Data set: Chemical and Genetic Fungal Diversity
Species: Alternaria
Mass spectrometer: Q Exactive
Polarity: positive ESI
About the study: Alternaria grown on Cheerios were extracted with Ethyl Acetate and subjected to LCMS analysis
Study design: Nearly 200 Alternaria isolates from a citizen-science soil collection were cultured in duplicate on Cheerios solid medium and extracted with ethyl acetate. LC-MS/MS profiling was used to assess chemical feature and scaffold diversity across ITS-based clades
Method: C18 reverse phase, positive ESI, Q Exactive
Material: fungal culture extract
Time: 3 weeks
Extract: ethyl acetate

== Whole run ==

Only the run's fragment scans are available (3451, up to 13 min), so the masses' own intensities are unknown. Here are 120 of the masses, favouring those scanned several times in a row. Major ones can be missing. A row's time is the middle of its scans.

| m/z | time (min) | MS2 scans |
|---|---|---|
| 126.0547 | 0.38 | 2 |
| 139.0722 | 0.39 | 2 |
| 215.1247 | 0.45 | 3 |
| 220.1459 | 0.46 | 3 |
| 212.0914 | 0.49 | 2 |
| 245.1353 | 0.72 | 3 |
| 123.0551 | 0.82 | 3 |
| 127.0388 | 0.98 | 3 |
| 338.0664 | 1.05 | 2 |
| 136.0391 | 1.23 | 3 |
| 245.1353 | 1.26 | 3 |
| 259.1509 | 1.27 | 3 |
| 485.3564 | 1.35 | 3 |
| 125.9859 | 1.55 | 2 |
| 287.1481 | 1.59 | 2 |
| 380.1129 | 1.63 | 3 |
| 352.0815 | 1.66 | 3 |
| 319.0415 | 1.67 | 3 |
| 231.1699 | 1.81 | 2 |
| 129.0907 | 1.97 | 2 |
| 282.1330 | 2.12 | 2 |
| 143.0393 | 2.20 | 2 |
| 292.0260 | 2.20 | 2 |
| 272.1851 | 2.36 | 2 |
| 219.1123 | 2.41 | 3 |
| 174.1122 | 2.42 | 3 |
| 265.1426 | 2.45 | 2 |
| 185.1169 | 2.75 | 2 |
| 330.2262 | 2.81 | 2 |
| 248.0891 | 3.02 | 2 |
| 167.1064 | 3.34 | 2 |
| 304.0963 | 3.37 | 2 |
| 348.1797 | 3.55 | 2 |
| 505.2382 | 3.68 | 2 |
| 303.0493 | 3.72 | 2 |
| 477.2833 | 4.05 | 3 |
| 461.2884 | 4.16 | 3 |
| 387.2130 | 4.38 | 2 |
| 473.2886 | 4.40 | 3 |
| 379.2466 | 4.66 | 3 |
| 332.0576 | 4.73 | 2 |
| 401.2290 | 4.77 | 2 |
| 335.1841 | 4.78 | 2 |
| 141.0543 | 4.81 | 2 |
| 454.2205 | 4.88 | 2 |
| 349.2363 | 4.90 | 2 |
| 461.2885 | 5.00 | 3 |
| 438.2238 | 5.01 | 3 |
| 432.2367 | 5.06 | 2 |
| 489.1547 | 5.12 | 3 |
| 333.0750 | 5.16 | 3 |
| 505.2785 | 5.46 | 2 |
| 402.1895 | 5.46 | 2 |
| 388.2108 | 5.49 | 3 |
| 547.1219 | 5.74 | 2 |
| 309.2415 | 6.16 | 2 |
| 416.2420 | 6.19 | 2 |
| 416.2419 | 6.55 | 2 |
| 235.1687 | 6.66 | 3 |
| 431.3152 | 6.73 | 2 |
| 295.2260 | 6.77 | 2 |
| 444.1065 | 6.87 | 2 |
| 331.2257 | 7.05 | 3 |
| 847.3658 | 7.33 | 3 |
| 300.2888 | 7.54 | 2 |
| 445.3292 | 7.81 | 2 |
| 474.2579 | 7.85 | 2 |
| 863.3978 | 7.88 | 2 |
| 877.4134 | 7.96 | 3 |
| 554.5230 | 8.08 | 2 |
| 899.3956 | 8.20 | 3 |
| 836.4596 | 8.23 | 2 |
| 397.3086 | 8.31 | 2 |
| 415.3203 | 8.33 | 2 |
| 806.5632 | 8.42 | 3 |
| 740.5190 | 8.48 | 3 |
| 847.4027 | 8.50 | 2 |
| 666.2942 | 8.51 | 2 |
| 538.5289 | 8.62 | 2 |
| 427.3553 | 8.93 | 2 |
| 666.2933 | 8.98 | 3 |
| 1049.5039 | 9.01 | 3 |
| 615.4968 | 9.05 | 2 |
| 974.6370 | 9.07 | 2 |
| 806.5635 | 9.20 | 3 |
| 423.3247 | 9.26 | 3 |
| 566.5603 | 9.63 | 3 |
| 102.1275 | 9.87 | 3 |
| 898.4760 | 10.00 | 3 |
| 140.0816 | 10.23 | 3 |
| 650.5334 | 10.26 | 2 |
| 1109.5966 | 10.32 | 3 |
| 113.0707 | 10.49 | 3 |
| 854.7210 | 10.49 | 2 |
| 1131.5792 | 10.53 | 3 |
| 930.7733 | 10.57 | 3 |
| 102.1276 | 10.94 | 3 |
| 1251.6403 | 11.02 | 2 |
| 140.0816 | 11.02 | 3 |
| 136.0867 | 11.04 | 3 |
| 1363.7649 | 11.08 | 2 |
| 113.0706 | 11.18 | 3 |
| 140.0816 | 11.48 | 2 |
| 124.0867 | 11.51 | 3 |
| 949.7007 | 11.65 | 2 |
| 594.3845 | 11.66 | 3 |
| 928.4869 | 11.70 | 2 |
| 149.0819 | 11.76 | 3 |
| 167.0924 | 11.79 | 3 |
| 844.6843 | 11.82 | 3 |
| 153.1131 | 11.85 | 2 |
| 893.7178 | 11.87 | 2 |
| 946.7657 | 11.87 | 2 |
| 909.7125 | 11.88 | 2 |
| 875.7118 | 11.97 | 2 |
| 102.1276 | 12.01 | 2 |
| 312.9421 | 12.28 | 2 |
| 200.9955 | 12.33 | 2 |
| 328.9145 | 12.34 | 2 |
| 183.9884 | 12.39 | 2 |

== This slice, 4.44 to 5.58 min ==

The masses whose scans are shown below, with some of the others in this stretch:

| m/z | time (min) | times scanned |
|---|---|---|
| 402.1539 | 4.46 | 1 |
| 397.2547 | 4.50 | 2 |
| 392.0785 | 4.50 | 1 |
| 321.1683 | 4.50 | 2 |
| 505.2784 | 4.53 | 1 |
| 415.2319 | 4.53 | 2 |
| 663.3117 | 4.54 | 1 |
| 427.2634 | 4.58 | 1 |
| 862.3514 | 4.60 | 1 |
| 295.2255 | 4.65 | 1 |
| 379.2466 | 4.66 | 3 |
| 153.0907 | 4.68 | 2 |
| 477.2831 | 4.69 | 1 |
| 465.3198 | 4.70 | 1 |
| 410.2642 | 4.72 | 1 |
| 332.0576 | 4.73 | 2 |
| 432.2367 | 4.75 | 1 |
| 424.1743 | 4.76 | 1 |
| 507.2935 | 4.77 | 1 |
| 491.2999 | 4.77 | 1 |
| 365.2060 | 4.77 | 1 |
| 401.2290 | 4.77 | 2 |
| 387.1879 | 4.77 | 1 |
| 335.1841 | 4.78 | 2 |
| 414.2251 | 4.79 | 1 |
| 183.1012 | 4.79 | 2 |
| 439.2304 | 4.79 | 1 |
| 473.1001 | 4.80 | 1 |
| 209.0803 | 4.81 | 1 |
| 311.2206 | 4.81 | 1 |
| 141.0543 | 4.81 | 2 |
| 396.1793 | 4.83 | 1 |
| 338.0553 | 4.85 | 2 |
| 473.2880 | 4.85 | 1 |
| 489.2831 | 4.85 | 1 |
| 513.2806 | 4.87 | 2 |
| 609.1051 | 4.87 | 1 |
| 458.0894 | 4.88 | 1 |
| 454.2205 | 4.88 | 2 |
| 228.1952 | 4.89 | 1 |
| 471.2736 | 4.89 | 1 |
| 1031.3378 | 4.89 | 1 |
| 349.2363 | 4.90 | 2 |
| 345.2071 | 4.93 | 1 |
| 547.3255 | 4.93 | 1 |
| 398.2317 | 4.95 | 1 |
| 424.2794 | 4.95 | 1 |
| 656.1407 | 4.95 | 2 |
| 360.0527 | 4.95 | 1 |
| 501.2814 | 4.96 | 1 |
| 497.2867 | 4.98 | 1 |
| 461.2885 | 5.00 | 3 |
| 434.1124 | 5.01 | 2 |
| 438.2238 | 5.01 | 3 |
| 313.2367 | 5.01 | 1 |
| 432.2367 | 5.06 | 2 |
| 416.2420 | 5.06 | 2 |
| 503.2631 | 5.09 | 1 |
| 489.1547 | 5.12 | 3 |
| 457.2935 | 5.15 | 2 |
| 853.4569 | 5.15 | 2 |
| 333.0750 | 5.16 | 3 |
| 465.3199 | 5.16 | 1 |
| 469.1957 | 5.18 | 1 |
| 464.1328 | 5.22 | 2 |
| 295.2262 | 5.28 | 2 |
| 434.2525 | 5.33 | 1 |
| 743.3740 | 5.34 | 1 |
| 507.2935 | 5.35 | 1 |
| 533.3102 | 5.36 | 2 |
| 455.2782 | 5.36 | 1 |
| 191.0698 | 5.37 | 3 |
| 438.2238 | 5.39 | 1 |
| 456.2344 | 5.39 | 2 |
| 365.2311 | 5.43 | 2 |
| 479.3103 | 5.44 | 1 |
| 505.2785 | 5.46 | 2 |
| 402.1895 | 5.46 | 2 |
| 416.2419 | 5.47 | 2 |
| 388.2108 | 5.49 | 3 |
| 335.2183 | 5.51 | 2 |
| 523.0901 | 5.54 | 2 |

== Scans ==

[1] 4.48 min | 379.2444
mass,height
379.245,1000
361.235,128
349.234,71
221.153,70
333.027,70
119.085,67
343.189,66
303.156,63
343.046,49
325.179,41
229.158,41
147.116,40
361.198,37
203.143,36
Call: Ion C20H36NaO5+, likely [M+Na]+ of C20H36O5; structure open.
Peak assignments: 379.245 = precursor; 361.235 = C20H34NaO4+ (loss of H2O); 349.234 = C19H34NaO4+ (loss of CH2O); 221.153 = C14H21O2+; 203.143 = C14H19O+; 147.116 = C11H15+; 119.085 = C9H11+

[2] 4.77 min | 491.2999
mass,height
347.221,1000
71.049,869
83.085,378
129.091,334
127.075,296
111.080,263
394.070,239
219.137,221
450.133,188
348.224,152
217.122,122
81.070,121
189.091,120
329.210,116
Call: Tentative composition C28H43O7+.
Peak assignments: 347.221 = C21H31O4+; 329.210 = C21H29O3+; 219.137 = C14H19O2+; 217.122 = C14H17O2+; 189.091 = C12H13O2+; 129.091 = C7H13O2+; 127.075 = C7H11O2+; 111.080 = C7H11O+; 83.085 = C6H11+; 81.070 = C6H9+; 71.049 = C4H7O+

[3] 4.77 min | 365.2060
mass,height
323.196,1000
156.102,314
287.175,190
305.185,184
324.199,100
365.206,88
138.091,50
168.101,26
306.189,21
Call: Tentative composition C19H29N2O5+.
Peak assignments: 365.206 = precursor; 323.196 = C17H27N2O4+ (loss of C2H2O); 305.185 = C17H25N2O3+ (loss of C2H4O2); 287.175 = C17H23N2O2+ (loss of C2H6O3); 156.102 = C8H14NO2+; 138.091 = C8H12NO+

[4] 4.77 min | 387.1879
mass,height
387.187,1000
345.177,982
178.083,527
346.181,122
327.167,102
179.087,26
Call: Losses from the precursor: C2H2O to 345.177, C2H4O2 to 327.167.

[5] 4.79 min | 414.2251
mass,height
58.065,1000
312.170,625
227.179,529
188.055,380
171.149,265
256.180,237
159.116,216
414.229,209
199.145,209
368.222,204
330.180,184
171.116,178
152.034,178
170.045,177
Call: Ion C24H32NO5+, likely [M+H]+ of C24H31NO5; structure open.
Peak assignments: 414.229 = precursor; 368.222 = C23H30NO3+ (loss of CH2O2); 227.179 = C17H23+; 188.055 = C7H10NO5+; 171.116 = C13H15+; 170.045 = C7H8NO4+; 159.116 = C12H15+; 152.034 = C7H6NO3+; 58.065 = C3H8N+

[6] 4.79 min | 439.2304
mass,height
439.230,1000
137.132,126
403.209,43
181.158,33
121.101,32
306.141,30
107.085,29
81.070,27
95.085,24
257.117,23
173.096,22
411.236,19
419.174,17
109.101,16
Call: Losses from the precursor: CO to 411.236, 2 H2O to 403.209. By mass alone: 137.132 C10H17+, 109.101 C8H13+, 107.085 C8H11+, 95.085 C7H11+, 81.070 C6H9+.

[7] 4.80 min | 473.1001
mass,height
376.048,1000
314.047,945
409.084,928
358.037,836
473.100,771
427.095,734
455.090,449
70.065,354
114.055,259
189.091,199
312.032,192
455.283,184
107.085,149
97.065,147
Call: Ion C22H21N2O8S+, likely [M+H]+ of C22H20N2O8S; structure open.
Peak assignments: 473.100 = precursor; 455.090 = C22H19N2O7S+ (loss of H2O); 427.095 = C21H19N2O6S+ (loss of CH2O2); 409.084 = C21H17N2O5S+ (loss of CH2O2 + H2O); 376.048 = C17H14NO7S+ (loss of C5H7NO); 358.037 = C17H12NO6S+; 314.047 = C16H12NO4S+; 312.032 = C16H10NO4S+; 189.091 = C12H13O2+; 114.055 = C5H8NO2+; 107.085 = C8H11+; 97.065 = C6H9O+; 70.065 = C4H8N+

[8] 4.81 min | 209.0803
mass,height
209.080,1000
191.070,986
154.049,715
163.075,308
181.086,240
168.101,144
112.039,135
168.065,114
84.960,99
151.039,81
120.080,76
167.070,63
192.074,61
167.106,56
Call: Ion C11H13O4+, likely [M+H]+ of C11H12O4; structure open.
Peak assignments: 209.080 = precursor; 191.070 = C11H11O3+ (loss of H2O); 181.086 = C10H13O3+ (loss of CO); 167.070 = C9H11O3+ (loss of C2H2O); 163.075 = C10H11O2+ (loss of CH2O2); 151.039 = C8H7O3+ (loss of C3H6O)
Possible structures for C11H12O4 [M+H]+ (probability): 6-Methoxymellein, COc1cc(O)c2c(c1)CC(C)OC2=O 0.06; Monaschromone, Cc1c(O)cc2c(c1O)C(=O)OC(C)C2 0.04; 2,4-dihydroxy-3-methyl-6-(2-oxopropyl)benzaldehyde, CC(=O)Cc1cc(O)c(C)c(O)c1C=O 0.03; other 0.87

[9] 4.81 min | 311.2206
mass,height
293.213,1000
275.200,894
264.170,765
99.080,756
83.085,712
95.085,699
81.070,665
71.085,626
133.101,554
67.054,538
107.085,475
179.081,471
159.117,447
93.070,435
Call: Ion formula C18H31O4+; adduct and structure open.
Peak assignments: 275.200 = C18H27O2+ (loss of 2 H2O); 264.170 = C16H24O3+•; 159.117 = C12H15+; 133.101 = C10H13+; 107.085 = C8H11+; 99.080 = C6H11O+; 95.085 = C7H11+; 93.070 = C7H9+; 83.085 = C6H11+; 81.070 = C6H9+; 71.085 = C5H11+; 67.054 = C5H7+

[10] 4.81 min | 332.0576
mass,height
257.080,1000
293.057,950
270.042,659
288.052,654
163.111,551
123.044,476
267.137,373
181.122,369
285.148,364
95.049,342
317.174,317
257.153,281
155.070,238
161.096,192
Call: By mass alone: 123.044 C7H7O2+, 95.049 C6H7O+.

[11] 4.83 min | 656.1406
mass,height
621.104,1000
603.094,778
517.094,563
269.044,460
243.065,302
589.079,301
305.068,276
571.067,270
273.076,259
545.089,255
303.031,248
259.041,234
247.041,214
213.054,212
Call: Tentative composition C31H30NO13S+.
Peak assignments: 621.104 = C31H25O12S+ (loss of H2O + NH3); 603.094 = C31H23O11S+ (loss of 2 H2O + NH3); 589.079 = C30H21O11S+; 571.067 = C30H19O10S+; 545.089 = C29H21O9S+; 517.094 = C28H21O8S+; 305.068 = C12H17O7S+; 273.076 = C15H13O5+; 269.044 = C15H9O5+; 259.041 = C14H11O3S+; 247.041 = C13H11O3S+; 243.065 = C14H11O4+; 213.054 = C13H9O3+

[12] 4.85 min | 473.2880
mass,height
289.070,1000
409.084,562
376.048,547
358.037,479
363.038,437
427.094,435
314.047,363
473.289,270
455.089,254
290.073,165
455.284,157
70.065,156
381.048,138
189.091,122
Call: By mass alone: 70.065 C4H8N+. Often a marker: 70.065 (proline immonium); isomers are possible.

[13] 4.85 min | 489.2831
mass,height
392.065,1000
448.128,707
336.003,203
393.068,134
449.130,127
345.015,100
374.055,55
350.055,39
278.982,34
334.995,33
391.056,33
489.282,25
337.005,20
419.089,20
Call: Ion formula C28H41O7+; adduct and structure open. A better scan would help confirm this. Much of the strong signal is not assigned to this ion.

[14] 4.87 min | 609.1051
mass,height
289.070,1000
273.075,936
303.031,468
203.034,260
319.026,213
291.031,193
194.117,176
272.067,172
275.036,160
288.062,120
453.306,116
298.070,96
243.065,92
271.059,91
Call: Ion C30H25O12S+, likely [M+H]+ of C30H24O12S; structure open.
Peak assignments: 319.026 = C15H11O6S+; 303.031 = C15H11O5S+; 291.031 = C14H11O5S+; 289.070 = C15H13O6+; 288.062 = C15H12O6+•; 275.036 = C14H11O4S+; 273.075 = C15H13O5+; 272.067 = C15H12O5+•; 271.059 = C15H11O5+; 243.065 = C14H11O4+; 203.034 = C11H7O4+

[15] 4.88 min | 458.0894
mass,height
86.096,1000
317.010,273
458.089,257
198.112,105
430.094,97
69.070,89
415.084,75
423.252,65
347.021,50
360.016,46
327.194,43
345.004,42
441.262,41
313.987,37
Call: Formula candidates: C22H20NO8S+ 0.74. If C22H20NO8S+: fragments: 430.094 C21H20NO7S+, 415.084 C21H19O7S+, 360.016 C16H10NO7S+, 347.021 C16H11O7S+, 345.004 C16H9O7S+, 317.010 C15H9O6S+, 69.070 C5H9+.

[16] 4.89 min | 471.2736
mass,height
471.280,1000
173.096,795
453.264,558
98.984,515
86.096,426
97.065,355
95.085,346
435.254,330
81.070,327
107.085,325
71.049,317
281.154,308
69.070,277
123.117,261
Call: Losses from the precursor: H2O to 453.264, 2 H2O to 435.254. By mass alone: 123.117 C9H15+, 107.085 C8H11+, 97.065 C6H9O+, 95.085 C7H11+, 86.096 C5H12N+, 81.070 C6H9+, 71.049 C4H7O+, 69.070 C5H9+. Often a marker: 86.096 (leucine or isoleucine immonium); isomers are possible.

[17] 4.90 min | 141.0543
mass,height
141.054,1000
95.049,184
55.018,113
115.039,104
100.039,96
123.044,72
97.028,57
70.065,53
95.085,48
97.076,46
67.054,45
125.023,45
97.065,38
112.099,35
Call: Losses from the precursor: H2O to 123.044, CO2 to 97.065, CH2O2 to 95.049, C2H2O3 to 67.054. By mass alone: 125.023 C6H5O3+, 123.044 C7H7O2+, 115.039 C5H7O3+, 100.039 C4H6NO2+, 97.065 C6H9O+, 97.028 C5H5O2+, 95.049 C6H7O+, 67.054 C5H7+, 55.018 C3H3O+.

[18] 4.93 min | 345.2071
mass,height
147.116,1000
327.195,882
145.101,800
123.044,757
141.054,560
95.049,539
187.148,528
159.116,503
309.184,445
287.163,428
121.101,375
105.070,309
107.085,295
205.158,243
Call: By mass alone: 159.116 C12H15+, 147.116 C11H15+, 145.101 C11H13+, 141.054 C7H9O3+, 123.044 C7H7O2+, 107.085 C8H11+, 105.070 C8H9+, 95.049 C6H7O+.

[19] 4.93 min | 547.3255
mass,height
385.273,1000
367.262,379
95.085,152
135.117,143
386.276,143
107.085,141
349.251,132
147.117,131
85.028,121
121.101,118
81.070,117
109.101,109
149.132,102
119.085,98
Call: Ion C31H47O8+, likely [M+H]+ of C31H46O8; structure open.
Peak assignments: 385.273 = C25H37O3+; 367.262 = C25H35O2+; 349.251 = C25H33O+; 149.132 = C11H17+; 147.117 = C11H15+; 135.117 = C10H15+; 119.085 = C9H11+; 109.101 = C8H13+; 107.085 = C8H11+; 95.085 = C7H11+; 85.028 = C4H5O2+; 81.070 = C6H9+

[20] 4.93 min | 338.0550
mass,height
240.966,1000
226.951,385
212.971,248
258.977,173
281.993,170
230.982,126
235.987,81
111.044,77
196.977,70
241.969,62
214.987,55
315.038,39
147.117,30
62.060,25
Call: Reads as inorganic or metal-containing ion.

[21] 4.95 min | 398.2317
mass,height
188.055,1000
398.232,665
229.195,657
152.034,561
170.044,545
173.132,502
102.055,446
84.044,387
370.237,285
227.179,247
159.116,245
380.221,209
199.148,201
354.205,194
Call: Ion C24H32NO4+, likely [M+H]+ of C24H31NO4; structure open. Class: Pyrrolines.
Peak assignments: 398.232 = precursor; 380.221 = C24H30NO3+ (loss of H2O); 370.237 = C23H32NO3+ (loss of CO); 354.205 = C22H28NO3+ (loss of C2H4O); 229.195 = C17H25+; 227.179 = C17H23+; 199.148 = C15H19+; 173.132 = C13H17+; 170.044 = C7H8NO4+; 159.116 = C12H15+; 152.034 = C7H6NO3+; 102.055 = C4H8NO2+; 84.044 = C4H6NO+
Possible structures for C24H31NO4 [M+H]+ (probability): Altercrasin E, CC=CC1C=C2C=CC3CC(C)CCC3C2(C)C(=O)C12C(=O)NC(C(C)O)C2=O 0.15; CC=CC=CC1C=CC2CC(C)C=CC2C1(C)C(O)=C1C(=O)NC(C(C)O)C1=O (in silico) 0.10; other 0.75

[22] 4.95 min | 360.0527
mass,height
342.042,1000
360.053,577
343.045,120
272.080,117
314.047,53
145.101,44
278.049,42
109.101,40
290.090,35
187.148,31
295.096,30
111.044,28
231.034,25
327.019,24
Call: Tentative composition C17H14NO6S+.
Peak assignments: 360.053 = precursor; 342.042 = C17H12NO5S+ (loss of H2O); 314.047 = C16H12NO4S+ (loss of CH2O2)

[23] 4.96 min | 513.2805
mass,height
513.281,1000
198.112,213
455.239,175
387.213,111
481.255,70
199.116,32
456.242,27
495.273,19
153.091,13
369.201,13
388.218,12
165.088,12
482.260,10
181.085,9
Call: Ion C28H42NaO7+, likely [M+Na]+ of C28H42O7; structure open.
Peak assignments: 513.281 = precursor; 481.255 = C27H38NaO6+ (loss of CH4O); 455.239 = C25H36NaO6+ (loss of C3H6O); 387.213 = C21H32NaO5+; 181.085 = C10H13O3+; 165.088 = C8H14NaO2+; 153.091 = C9H13O2+

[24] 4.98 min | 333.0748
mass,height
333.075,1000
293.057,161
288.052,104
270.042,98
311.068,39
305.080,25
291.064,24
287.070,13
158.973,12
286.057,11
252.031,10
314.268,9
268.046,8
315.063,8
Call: Tentative composition C20H13O5+. A better scan would help confirm this.

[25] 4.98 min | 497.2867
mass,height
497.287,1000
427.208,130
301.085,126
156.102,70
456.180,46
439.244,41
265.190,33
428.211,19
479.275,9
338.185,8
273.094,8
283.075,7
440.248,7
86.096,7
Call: Ion formula C28H42NaO6+; adduct and structure open. A better scan would help confirm this.

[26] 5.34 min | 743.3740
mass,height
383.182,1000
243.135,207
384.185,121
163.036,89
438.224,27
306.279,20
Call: Tentative composition C42H56NaO10+. Class: Naphthopyrans.
Peak assignments: 383.182 = C21H28NaO5+; 243.135 = C14H20NaO2+; 163.036 = C7H8NaO3+

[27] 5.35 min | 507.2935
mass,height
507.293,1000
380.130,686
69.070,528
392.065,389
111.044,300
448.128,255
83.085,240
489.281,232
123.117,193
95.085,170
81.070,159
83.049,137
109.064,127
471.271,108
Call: Tentative composition C28H43O8+. A better scan would help confirm this.
Peak assignments: 507.293 = precursor; 123.117 = C9H15+; 111.044 = C6H7O2+; 109.064 = C7H9O+; 95.085 = C7H11+; 83.085 = C6H11+; 83.049 = C5H7O+; 81.070 = C6H9+; 69.070 = C5H9+

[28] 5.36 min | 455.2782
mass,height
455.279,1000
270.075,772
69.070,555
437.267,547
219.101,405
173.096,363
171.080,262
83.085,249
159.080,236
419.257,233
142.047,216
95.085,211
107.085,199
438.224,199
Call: Ion formula C28H39O5+; adduct and structure open.
Peak assignments: 455.279 = precursor; 437.267 = C28H37O4+ (loss of H2O); 419.257 = C28H35O3+ (loss of 2 H2O); 219.101 = C13H15O3+; 173.096 = C12H13O+; 171.080 = C12H11O+; 159.080 = C11H11O+; 107.085 = C8H11+; 95.085 = C7H11+; 83.085 = C6H11+; 69.070 = C5H9+

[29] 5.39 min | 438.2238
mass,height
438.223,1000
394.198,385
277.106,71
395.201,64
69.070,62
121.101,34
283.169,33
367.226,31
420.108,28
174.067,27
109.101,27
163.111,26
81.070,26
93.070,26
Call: Ion C24H33NNaO5+, likely [M+Na]+ of C24H33NO5; structure open.
Peak assignments: 438.223 = precursor; 394.198 = C22H29NNaO4+ (loss of C2H4O); 367.226 = C24H31O3+ (loss of H2NNaO2); 283.169 = C19H23O2+; 277.106 = C15H17O5+; 163.111 = C11H15O+; 109.101 = C8H13+; 93.070 = C7H9+; 81.070 = C6H9+; 69.070 = C5H9+

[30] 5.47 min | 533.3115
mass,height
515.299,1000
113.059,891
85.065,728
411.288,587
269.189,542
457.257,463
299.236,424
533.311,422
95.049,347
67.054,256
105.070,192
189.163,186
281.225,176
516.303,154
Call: Ion C30H45O8+, likely [M+H]+ of C30H44O8; structure open.
Peak assignments: 533.311 = precursor; 515.299 = C30H43O7+ (loss of H2O); 457.257 = C27H37O6+ (loss of C3H8O2); 411.288 = C27H39O3+; 299.236 = C21H31O+; 281.225 = C21H29+; 269.189 = C19H25O+; 189.163 = C14H21+; 113.059 = C6H9O2+; 105.070 = C8H9+; 95.049 = C6H7O+; 85.065 = C5H9O+; 67.054 = C5H7+

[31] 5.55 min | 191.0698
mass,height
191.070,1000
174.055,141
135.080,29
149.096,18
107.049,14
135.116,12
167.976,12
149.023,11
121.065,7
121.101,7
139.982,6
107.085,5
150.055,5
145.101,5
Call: Probably not a sample metabolite as such: calcium adduct ion, CaC5H15N2O3+.

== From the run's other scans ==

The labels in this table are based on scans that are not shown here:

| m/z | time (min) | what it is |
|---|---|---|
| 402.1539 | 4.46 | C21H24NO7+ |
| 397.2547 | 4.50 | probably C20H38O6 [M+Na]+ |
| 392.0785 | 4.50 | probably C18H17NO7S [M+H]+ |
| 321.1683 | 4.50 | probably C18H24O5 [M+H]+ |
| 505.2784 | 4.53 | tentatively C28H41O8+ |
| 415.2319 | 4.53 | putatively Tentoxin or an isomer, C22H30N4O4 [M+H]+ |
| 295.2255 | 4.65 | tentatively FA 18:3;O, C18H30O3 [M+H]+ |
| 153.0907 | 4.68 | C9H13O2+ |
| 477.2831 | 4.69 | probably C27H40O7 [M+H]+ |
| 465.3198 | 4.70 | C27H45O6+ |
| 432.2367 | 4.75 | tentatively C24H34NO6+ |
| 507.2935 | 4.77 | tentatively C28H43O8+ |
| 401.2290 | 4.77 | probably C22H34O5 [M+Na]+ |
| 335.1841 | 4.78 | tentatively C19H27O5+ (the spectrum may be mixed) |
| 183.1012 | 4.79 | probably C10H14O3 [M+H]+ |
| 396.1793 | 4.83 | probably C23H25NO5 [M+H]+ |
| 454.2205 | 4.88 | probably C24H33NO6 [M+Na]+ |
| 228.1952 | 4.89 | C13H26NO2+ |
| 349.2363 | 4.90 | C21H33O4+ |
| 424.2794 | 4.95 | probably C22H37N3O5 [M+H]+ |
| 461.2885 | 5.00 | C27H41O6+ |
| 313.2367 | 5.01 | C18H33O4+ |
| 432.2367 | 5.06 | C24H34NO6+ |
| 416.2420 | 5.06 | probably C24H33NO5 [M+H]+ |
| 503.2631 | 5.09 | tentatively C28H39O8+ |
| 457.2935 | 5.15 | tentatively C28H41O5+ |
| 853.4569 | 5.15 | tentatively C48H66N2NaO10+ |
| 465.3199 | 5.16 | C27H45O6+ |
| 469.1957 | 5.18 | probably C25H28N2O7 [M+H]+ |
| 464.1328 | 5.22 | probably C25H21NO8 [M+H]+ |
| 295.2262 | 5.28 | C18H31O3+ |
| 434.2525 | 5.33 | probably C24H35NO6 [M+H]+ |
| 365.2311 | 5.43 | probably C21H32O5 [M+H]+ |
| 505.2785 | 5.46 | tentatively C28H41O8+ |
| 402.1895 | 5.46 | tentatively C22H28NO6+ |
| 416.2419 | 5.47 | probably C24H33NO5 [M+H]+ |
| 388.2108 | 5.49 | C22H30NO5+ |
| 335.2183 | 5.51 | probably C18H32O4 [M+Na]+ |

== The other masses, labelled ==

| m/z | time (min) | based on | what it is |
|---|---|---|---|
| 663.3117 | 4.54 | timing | probably [2M+Na]+ of the molecule that gives 321.1683 (C18H24O5) |
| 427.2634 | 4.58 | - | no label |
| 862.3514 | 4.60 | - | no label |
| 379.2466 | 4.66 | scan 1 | probably C20H36O5 [M+Na]+ |
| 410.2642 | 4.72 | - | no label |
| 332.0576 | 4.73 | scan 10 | no label |
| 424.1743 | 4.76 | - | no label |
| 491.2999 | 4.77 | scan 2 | tentatively C28H43O7+ |
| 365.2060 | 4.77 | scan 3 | tentatively C19H29N2O5+ |
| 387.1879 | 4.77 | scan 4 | no label |
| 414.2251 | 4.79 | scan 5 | probably C24H31NO5 [M+H]+ |
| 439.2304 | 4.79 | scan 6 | no label |
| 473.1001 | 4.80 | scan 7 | probably C22H20N2O8S [M+H]+ |
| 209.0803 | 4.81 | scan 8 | probably C11H12O4 [M+H]+ |
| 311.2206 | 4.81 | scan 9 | C18H31O4+ |
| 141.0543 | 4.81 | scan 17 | no label |
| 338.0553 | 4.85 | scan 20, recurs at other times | probably an inorganic or metal-containing ion (perhaps background, or a peak's tail) |
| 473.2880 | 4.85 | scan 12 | no label |
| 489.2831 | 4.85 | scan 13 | probably C28H41O7+ (the spectrum may be mixed) |
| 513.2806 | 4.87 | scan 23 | probably C28H42O7 [M+Na]+ |
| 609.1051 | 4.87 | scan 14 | probably C30H24O12S [M+H]+ |
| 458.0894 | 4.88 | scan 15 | no label |
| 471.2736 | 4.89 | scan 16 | no label |
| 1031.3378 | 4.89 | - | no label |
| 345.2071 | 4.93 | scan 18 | no label |
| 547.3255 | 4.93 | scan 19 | probably C31H46O8 [M+H]+ |
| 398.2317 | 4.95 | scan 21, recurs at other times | probably C24H31NO4 [M+H]+ (perhaps background, or a peak's tail) |
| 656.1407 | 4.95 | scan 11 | tentatively C31H30NO13S+ |
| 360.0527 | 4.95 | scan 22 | tentatively C17H14NO6S+ |
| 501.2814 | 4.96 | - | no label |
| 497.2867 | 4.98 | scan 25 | probably C28H42NaO6+ |
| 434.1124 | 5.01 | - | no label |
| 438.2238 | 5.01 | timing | probably [M+Na]+ of the molecule that gives 416.2420 (C24H33NO5) |
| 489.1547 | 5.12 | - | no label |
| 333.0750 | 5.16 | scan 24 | tentatively C20H13O5+ |
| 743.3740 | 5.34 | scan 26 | tentatively C42H56NaO10+ |
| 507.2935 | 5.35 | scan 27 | tentatively C28H43O8+ |
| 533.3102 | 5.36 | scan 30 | probably C30H44O8 [M+H]+ |
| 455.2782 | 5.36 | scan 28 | C28H39O5+ |
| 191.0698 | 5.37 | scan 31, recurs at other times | probably a calcium adduct ion (perhaps background, or a peak's tail) |
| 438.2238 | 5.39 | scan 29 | probably C24H33NO5 [M+Na]+ |
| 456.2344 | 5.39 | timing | probably [M+Na]+ of the molecule that gives 434.2525 (C24H35NO6) |
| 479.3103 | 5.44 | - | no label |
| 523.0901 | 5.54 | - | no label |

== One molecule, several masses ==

- At 4.50 min, 2 masses probably come from one molecule, C18H24O5: 321.1683 [M+H]+ and 663.3117 [2M+Na]+.
- At 5.06 min, 2 masses probably come from one molecule, C24H33NO5: 416.2420 [M+H]+ and 438.2238 [M+Na]+.
- At 5.33 min, 2 masses probably come from one molecule, C24H35NO6: 434.2525 [M+H]+ and 456.2344 [M+Na]+.